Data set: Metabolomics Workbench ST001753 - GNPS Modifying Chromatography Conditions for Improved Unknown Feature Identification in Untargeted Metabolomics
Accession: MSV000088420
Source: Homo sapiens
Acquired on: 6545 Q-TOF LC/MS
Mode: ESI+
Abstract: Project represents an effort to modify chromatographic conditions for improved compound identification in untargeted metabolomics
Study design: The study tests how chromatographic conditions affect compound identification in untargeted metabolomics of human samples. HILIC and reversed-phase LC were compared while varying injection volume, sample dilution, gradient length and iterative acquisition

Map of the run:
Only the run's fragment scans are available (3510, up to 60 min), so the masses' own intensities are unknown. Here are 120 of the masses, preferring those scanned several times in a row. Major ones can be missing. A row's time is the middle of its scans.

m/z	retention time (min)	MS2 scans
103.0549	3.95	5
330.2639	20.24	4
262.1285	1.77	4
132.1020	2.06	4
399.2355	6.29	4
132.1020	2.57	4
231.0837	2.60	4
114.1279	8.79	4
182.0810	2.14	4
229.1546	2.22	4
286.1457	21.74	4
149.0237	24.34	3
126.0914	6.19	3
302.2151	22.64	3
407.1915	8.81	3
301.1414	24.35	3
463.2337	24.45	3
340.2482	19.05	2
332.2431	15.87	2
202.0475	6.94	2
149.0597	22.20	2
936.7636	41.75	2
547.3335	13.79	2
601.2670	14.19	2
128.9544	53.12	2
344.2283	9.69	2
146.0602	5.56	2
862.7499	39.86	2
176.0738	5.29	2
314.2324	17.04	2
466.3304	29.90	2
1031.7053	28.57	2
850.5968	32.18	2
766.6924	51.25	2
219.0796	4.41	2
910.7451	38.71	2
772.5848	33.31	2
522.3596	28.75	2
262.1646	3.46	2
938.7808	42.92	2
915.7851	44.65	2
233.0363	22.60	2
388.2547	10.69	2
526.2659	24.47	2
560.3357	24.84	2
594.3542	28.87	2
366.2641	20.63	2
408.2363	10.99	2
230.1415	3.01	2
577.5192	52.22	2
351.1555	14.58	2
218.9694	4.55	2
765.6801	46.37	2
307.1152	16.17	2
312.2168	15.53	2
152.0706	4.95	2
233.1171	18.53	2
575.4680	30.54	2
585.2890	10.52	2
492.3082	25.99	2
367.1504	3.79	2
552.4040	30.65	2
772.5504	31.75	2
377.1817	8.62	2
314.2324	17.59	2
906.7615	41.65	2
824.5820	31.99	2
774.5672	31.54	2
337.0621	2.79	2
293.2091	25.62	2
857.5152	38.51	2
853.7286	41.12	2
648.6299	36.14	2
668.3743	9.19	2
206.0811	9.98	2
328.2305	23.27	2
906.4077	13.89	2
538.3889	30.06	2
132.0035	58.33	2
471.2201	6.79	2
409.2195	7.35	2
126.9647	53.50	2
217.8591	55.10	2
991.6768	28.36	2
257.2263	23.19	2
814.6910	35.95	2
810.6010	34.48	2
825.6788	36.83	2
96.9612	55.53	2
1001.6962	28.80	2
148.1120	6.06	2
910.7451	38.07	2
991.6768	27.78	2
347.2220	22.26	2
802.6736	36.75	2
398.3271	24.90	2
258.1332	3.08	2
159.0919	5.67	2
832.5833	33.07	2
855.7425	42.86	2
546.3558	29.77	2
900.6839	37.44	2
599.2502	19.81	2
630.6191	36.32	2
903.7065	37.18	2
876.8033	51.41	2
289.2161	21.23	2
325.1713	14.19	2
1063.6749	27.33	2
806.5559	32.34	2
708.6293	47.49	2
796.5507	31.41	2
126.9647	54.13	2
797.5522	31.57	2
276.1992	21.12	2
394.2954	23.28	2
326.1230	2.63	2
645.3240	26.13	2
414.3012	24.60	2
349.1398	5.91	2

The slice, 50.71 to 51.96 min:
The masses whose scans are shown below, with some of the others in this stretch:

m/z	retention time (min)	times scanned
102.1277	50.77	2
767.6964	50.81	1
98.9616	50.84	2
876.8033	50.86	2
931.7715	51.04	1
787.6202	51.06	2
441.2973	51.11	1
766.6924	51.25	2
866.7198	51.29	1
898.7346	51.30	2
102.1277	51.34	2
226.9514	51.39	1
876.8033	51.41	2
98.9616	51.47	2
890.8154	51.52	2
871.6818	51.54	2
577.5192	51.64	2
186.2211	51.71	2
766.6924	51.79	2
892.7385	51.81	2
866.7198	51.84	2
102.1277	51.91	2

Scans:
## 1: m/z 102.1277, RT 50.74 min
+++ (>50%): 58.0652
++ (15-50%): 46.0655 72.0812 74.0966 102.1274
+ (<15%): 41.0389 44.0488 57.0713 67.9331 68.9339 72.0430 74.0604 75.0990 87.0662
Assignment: [M+H]+ of C6H15N, probably Triethylamine, CCN(CC)CC. Class: Organonitrogen compounds.
Peaks: 102.1274: precursor; 74.0966: C4H12N+ (loss of C2H4); 72.0812: C4H10N+ (loss of C2H6); 58.0652: C3H8N+ (loss of C3H8); 46.0655: C2H8N+ (loss of C4H8); 44.0488: C2H6N+ (loss of C4H10); 41.0389: C3H5+
Structure candidates for C6H15N [M+H]+, most likely first: Triethylamine, CCN(CC)CC 0.80; other 0.20

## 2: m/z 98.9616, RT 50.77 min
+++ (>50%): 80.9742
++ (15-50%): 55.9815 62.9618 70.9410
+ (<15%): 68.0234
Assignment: Likely inorganic or metal-containing ion.

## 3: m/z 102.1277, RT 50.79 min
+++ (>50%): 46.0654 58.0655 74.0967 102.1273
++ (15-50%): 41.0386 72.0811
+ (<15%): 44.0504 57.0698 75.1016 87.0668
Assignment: [M+H]+ of C6H15N, probably Triethylamine, CCN(CC)CC.
Peaks: 102.1273: precursor; 74.0967: C4H12N+ (loss of C2H4); 72.0811: C4H10N+ (loss of C2H6); 58.0655: C3H8N+ (loss of C3H8); 57.0698: C4H9+ (loss of C2H7N); 46.0654: C2H8N+ (loss of C4H8); 44.0504: C2H6N+ (loss of C4H10); 41.0386: C3H5+
Structure candidates for C6H15N [M+H]+, most likely first: Triethylamine, CCN(CC)CC 0.80; other 0.20

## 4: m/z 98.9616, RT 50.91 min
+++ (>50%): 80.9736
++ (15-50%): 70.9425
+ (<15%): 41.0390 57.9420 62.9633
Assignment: Likely inorganic or metal-containing ion.

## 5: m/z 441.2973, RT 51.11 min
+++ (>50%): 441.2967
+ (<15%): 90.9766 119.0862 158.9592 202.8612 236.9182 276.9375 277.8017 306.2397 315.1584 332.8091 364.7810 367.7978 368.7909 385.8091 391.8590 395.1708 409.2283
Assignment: Best ion formula, uncertain: C26H42NaO4+. The call may need more than this one scan.

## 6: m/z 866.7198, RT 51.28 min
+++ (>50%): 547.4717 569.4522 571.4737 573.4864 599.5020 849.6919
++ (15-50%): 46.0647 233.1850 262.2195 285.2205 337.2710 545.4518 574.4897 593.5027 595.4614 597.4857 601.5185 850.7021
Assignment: Best ion formula, uncertain: C55H96NO6+.
Peaks: 850.7021: C55H94O6+•; 849.6919: C55H93O6+ (loss of NH3); 601.5185: C39H69O4+; 599.5020: C39H67O4+; 597.4857: C39H65O4+; 595.4614: C38H61NO4+•; 593.5027: C36H67NO5+•; 573.4864: C37H65O4+; 571.4737: C37H63O4+; 569.4522: C37H61O4+; 547.4717: C35H63O4+; 337.2710: C21H37O3+; 285.2205: C20H29O+

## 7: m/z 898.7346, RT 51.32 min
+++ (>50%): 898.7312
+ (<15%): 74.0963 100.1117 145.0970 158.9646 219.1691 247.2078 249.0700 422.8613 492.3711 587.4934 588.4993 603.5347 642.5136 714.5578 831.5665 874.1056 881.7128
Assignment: By mass alone: 100.1117 C6H14N+, 74.0963 C4H12N+. No confident formula. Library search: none.

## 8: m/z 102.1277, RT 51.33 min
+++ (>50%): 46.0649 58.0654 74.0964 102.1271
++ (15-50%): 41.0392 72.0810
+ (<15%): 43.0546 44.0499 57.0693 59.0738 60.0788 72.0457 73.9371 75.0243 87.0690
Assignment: [M+H]+ of C6H15N, probably Triethylamine, CCN(CC)CC. Class: Organonitrogen compounds.
Peaks: 102.1271: precursor; 74.0964: C4H12N+ (loss of C2H4); 72.0810: C4H10N+ (loss of C2H6); 58.0654: C3H8N+ (loss of C3H8); 57.0693: C4H9+ (loss of C2H7N); 46.0649: C2H8N+ (loss of C4H8); 44.0499: C2H6N+ (loss of C4H10); 41.0392: C3H5+
Structure candidates for C6H15N [M+H]+, most likely first: Triethylamine, CCN(CC)CC 0.80; other 0.20

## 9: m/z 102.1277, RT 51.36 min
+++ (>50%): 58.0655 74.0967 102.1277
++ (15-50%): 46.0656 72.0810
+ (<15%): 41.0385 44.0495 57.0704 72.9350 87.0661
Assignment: [M+H]+ of C6H15N, probably Triethylamine, CCN(CC)CC. Class: Organonitrogen compounds.
Peaks: 102.1277: precursor; 74.0967: C4H12N+ (loss of C2H4); 72.0810: C4H10N+ (loss of C2H6); 58.0655: C3H8N+ (loss of C3H8); 57.0704: C4H9+ (loss of C2H7N); 46.0656: C2H8N+ (loss of C4H8); 44.0495: C2H6N+ (loss of C4H10); 41.0385: C3H5+
Structure candidates for C6H15N [M+H]+, most likely first: Triethylamine, CCN(CC)CC 0.80; other 0.20

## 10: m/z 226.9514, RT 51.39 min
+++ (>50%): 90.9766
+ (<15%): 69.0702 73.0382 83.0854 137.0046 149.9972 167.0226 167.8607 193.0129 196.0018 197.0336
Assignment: No confident formula. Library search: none.

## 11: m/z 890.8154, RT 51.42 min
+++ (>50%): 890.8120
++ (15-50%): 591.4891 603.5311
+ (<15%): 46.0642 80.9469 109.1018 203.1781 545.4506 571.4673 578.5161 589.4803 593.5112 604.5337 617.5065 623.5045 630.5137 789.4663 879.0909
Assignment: Best ion formula, uncertain: C56H108NO6+.

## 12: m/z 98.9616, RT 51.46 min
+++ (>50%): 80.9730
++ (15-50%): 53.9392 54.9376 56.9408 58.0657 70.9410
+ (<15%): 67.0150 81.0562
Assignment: Likely inorganic or metal-containing ion.

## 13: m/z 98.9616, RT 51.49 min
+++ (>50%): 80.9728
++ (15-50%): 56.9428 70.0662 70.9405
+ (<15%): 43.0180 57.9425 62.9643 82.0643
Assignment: Likely inorganic or metal-containing ion.

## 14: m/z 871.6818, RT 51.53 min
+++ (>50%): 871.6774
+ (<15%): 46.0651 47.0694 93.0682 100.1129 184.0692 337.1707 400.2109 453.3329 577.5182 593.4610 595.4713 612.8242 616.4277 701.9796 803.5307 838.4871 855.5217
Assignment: By mass alone: 100.1129 C6H14N+, 46.0651 C2H8N+. No confident formula. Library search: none.

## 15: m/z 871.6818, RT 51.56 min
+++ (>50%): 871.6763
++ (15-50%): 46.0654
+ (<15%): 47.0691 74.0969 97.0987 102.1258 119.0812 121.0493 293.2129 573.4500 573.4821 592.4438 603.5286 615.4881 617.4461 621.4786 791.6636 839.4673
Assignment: By mass alone: 74.0969 C4H12N+, 46.0654 C2H8N+. No confident formula. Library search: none.

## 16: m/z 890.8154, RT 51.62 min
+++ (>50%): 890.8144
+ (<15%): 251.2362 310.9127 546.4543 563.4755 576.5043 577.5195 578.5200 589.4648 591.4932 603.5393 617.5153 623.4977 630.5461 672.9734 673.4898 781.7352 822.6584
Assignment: Best ion formula, uncertain: C56H108NO6+.

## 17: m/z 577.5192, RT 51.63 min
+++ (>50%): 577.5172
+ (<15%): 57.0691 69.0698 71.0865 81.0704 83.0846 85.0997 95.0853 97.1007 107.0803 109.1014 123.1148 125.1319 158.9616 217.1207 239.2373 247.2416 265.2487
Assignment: Ion formula C37H69O4+; adduct and structure open. Class: Glycerolipids.
Peaks: 577.5172: precursor; 247.2416: C18H31+; 239.2373: C16H31O+; 217.1207: C14H17O2+; 125.1319: C9H17+; 109.1014: C8H13+; 97.1007: C7H13+; 95.0853: C7H11+; 83.0846: C6H11+; 81.0704: C6H9+; 69.0698: C5H9+; 57.0691: C4H9+

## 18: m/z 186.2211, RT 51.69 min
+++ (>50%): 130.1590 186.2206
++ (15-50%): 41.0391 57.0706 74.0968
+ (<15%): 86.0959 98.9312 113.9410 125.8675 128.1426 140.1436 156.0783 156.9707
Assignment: Ion formula C12H28N+; adduct and structure open.
Peaks: 186.2206: precursor; 130.1590: C8H20N+ (loss of C4H8); 128.1426: C8H18N+ (loss of C4H10); 86.0959: C5H12N+ (loss of C7H16); 74.0968: C4H12N+ (loss of C8H16); 57.0706: C4H9+ (loss of C8H19N); 41.0391: C3H5+

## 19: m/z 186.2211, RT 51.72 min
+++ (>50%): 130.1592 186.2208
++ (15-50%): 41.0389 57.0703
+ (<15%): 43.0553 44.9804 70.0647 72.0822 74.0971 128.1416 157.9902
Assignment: Ion formula C12H28N+; adduct and structure open.
Peaks: 186.2208: precursor; 130.1592: C8H20N+ (loss of C4H8); 74.0971: C4H12N+ (loss of C8H16); 57.0703: C4H9+ (loss of C8H19N); 41.0389: C3H5+

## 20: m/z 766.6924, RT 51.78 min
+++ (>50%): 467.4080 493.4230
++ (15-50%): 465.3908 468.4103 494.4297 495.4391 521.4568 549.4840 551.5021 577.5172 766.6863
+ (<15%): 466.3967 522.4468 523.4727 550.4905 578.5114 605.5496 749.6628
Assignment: Lipid: TG 44:1 (C47H88O6, [M+NH4]+).
Peaks: 766.6863: precursor; 605.5496: C39H73O4+ (loss of C8H19NO2); 577.5172: C37H69O4+ (loss of C10H23NO2); 551.5021: C35H67O4+; 549.4840: C35H65O4+; 523.4727: C33H63O4+; 521.4568: C33H61O4+; 495.4391: C31H59O4+; 493.4230: C31H57O4+; 467.4080: C29H55O4+; 465.3908: C29H53O4+

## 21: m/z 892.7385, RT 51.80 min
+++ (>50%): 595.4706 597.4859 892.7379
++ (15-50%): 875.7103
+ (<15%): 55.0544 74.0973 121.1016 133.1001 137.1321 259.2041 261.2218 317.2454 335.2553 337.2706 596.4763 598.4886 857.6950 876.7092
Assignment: Lipid: TG 54:8 (C57H94O6, [M+NH4]+).
Peaks: 892.7379: precursor; 876.7092: C56H94NO6+ (loss of CH4); 875.7103: C57H95O6+ (loss of NH3); 857.6950: C57H93O5+ (loss of H2O + NH3); 597.4859: C39H65O4+; 595.4706: C39H63O4+; 335.2553: C21H35O3+; 317.2454: C21H33O2+; 261.2218: C18H29O+; 259.2041: C18H27O+; 137.1321: C10H17+; 133.1001: C10H13+; 121.1016: C9H13+; 74.0973: C4H12N+; 55.0544: C4H7+

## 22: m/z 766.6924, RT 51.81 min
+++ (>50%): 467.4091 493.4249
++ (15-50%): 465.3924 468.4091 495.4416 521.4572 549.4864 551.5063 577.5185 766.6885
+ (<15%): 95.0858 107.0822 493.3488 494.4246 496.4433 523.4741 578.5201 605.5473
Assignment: [M+NH4]+ of TG 44:1, C47H88O6 (rule-based lipid annotation).
Peaks: 766.6885: precursor; 605.5473: C39H73O4+ (loss of C8H19NO2); 577.5185: C37H69O4+ (loss of C10H23NO2); 549.4864: C35H65O4+; 523.4741: C33H63O4+; 521.4572: C33H61O4+; 495.4416: C31H59O4+; 493.4249: C31H57O4+; 467.4091: C29H55O4+; 465.3924: C29H53O4+; 95.0858: C7H11+

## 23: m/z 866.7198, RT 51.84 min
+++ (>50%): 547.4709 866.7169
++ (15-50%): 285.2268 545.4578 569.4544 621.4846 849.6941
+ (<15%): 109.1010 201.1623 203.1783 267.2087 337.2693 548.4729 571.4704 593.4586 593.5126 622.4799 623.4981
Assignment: Ion formula C55H96NO6+; adduct and structure open.
Peaks: 866.7169: precursor; 849.6941: C55H93O6+ (loss of NH3); 623.4981: C41H67O4+; 622.4799: C40H64NO4+; 621.4846: C41H65O4+; 593.5126: C37H69O5+; 593.4586: C39H61O4+; 571.4704: C37H63O4+; 569.4544: C37H61O4+; 547.4709: C35H63O4+; 267.2087: C20H27+; 203.1783: C15H23+; 201.1623: C15H21+; 109.1010: C8H13+

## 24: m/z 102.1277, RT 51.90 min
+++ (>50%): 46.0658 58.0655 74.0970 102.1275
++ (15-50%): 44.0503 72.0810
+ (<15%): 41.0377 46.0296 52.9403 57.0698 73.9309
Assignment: [M+H]+ of C6H15N, probably Triethylamine, CCN(CC)CC.
Peaks: 102.1275: precursor; 74.0970: C4H12N+ (loss of C2H4); 72.0810: C4H10N+ (loss of C2H6); 58.0655: C3H8N+ (loss of C3H8); 57.0698: C4H9+ (loss of C2H7N); 46.0658: C2H8N+ (loss of C4H8); 44.0503: C2H6N+ (loss of C4H10)
Structure candidates for C6H15N [M+H]+, most likely first: Triethylamine, CCN(CC)CC 0.80; other 0.20

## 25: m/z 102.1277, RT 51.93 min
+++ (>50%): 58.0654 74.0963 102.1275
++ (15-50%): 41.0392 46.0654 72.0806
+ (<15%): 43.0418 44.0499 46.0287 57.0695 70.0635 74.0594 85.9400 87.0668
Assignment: [M+H]+ of C6H15N, probably Triethylamine, CCN(CC)CC.
Peaks: 102.1275: precursor; 74.0963: C4H12N+ (loss of C2H4); 72.0806: C4H10N+ (loss of C2H6); 58.0654: C3H8N+ (loss of C3H8); 57.0695: C4H9+ (loss of C2H7N); 46.0654: C2H8N+ (loss of C4H8); 44.0499: C2H6N+ (loss of C4H10); 41.0392: C3H5+
Structure candidates for C6H15N [M+H]+, most likely first: Triethylamine, CCN(CC)CC 0.80; other 0.20

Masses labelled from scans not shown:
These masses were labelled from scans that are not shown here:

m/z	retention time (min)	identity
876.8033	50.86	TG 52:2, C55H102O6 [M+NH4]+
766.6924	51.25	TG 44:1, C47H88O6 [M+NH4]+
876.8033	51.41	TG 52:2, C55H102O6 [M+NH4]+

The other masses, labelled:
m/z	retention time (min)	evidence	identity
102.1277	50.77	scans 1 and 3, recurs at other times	likely Triethylamine, C6H15N [M+H]+, usually a lab contaminant (perhaps background, or a peak's tail)
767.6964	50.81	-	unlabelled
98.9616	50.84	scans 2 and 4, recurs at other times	probably an inorganic or metal-containing ion (perhaps background, or a peak's tail)
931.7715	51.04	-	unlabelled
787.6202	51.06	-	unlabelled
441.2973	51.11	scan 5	tentatively C26H42NaO4+
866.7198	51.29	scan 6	tentatively C55H96NO6+
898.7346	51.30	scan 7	unlabelled
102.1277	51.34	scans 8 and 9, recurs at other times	likely Triethylamine, C6H15N [M+H]+, usually a lab contaminant (perhaps background, or a peak's tail)
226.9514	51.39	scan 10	unlabelled
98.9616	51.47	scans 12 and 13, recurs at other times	probably an inorganic or metal-containing ion (perhaps background, or a peak's tail)
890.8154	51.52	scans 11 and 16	tentatively C56H108NO6+
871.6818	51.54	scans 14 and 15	unlabelled
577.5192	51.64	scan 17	C37H69O4+
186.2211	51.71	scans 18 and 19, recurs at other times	C12H28N+ (perhaps background, or a peak's tail)
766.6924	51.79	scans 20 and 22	TG 44:1, C47H88O6 [M+NH4]+
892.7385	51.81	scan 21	TG 54:8, C57H94O6 [M+NH4]+
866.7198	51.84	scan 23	C55H96NO6+
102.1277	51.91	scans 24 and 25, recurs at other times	likely Triethylamine, C6H15N [M+H]+, usually a lab contaminant (perhaps background, or a peak's tail)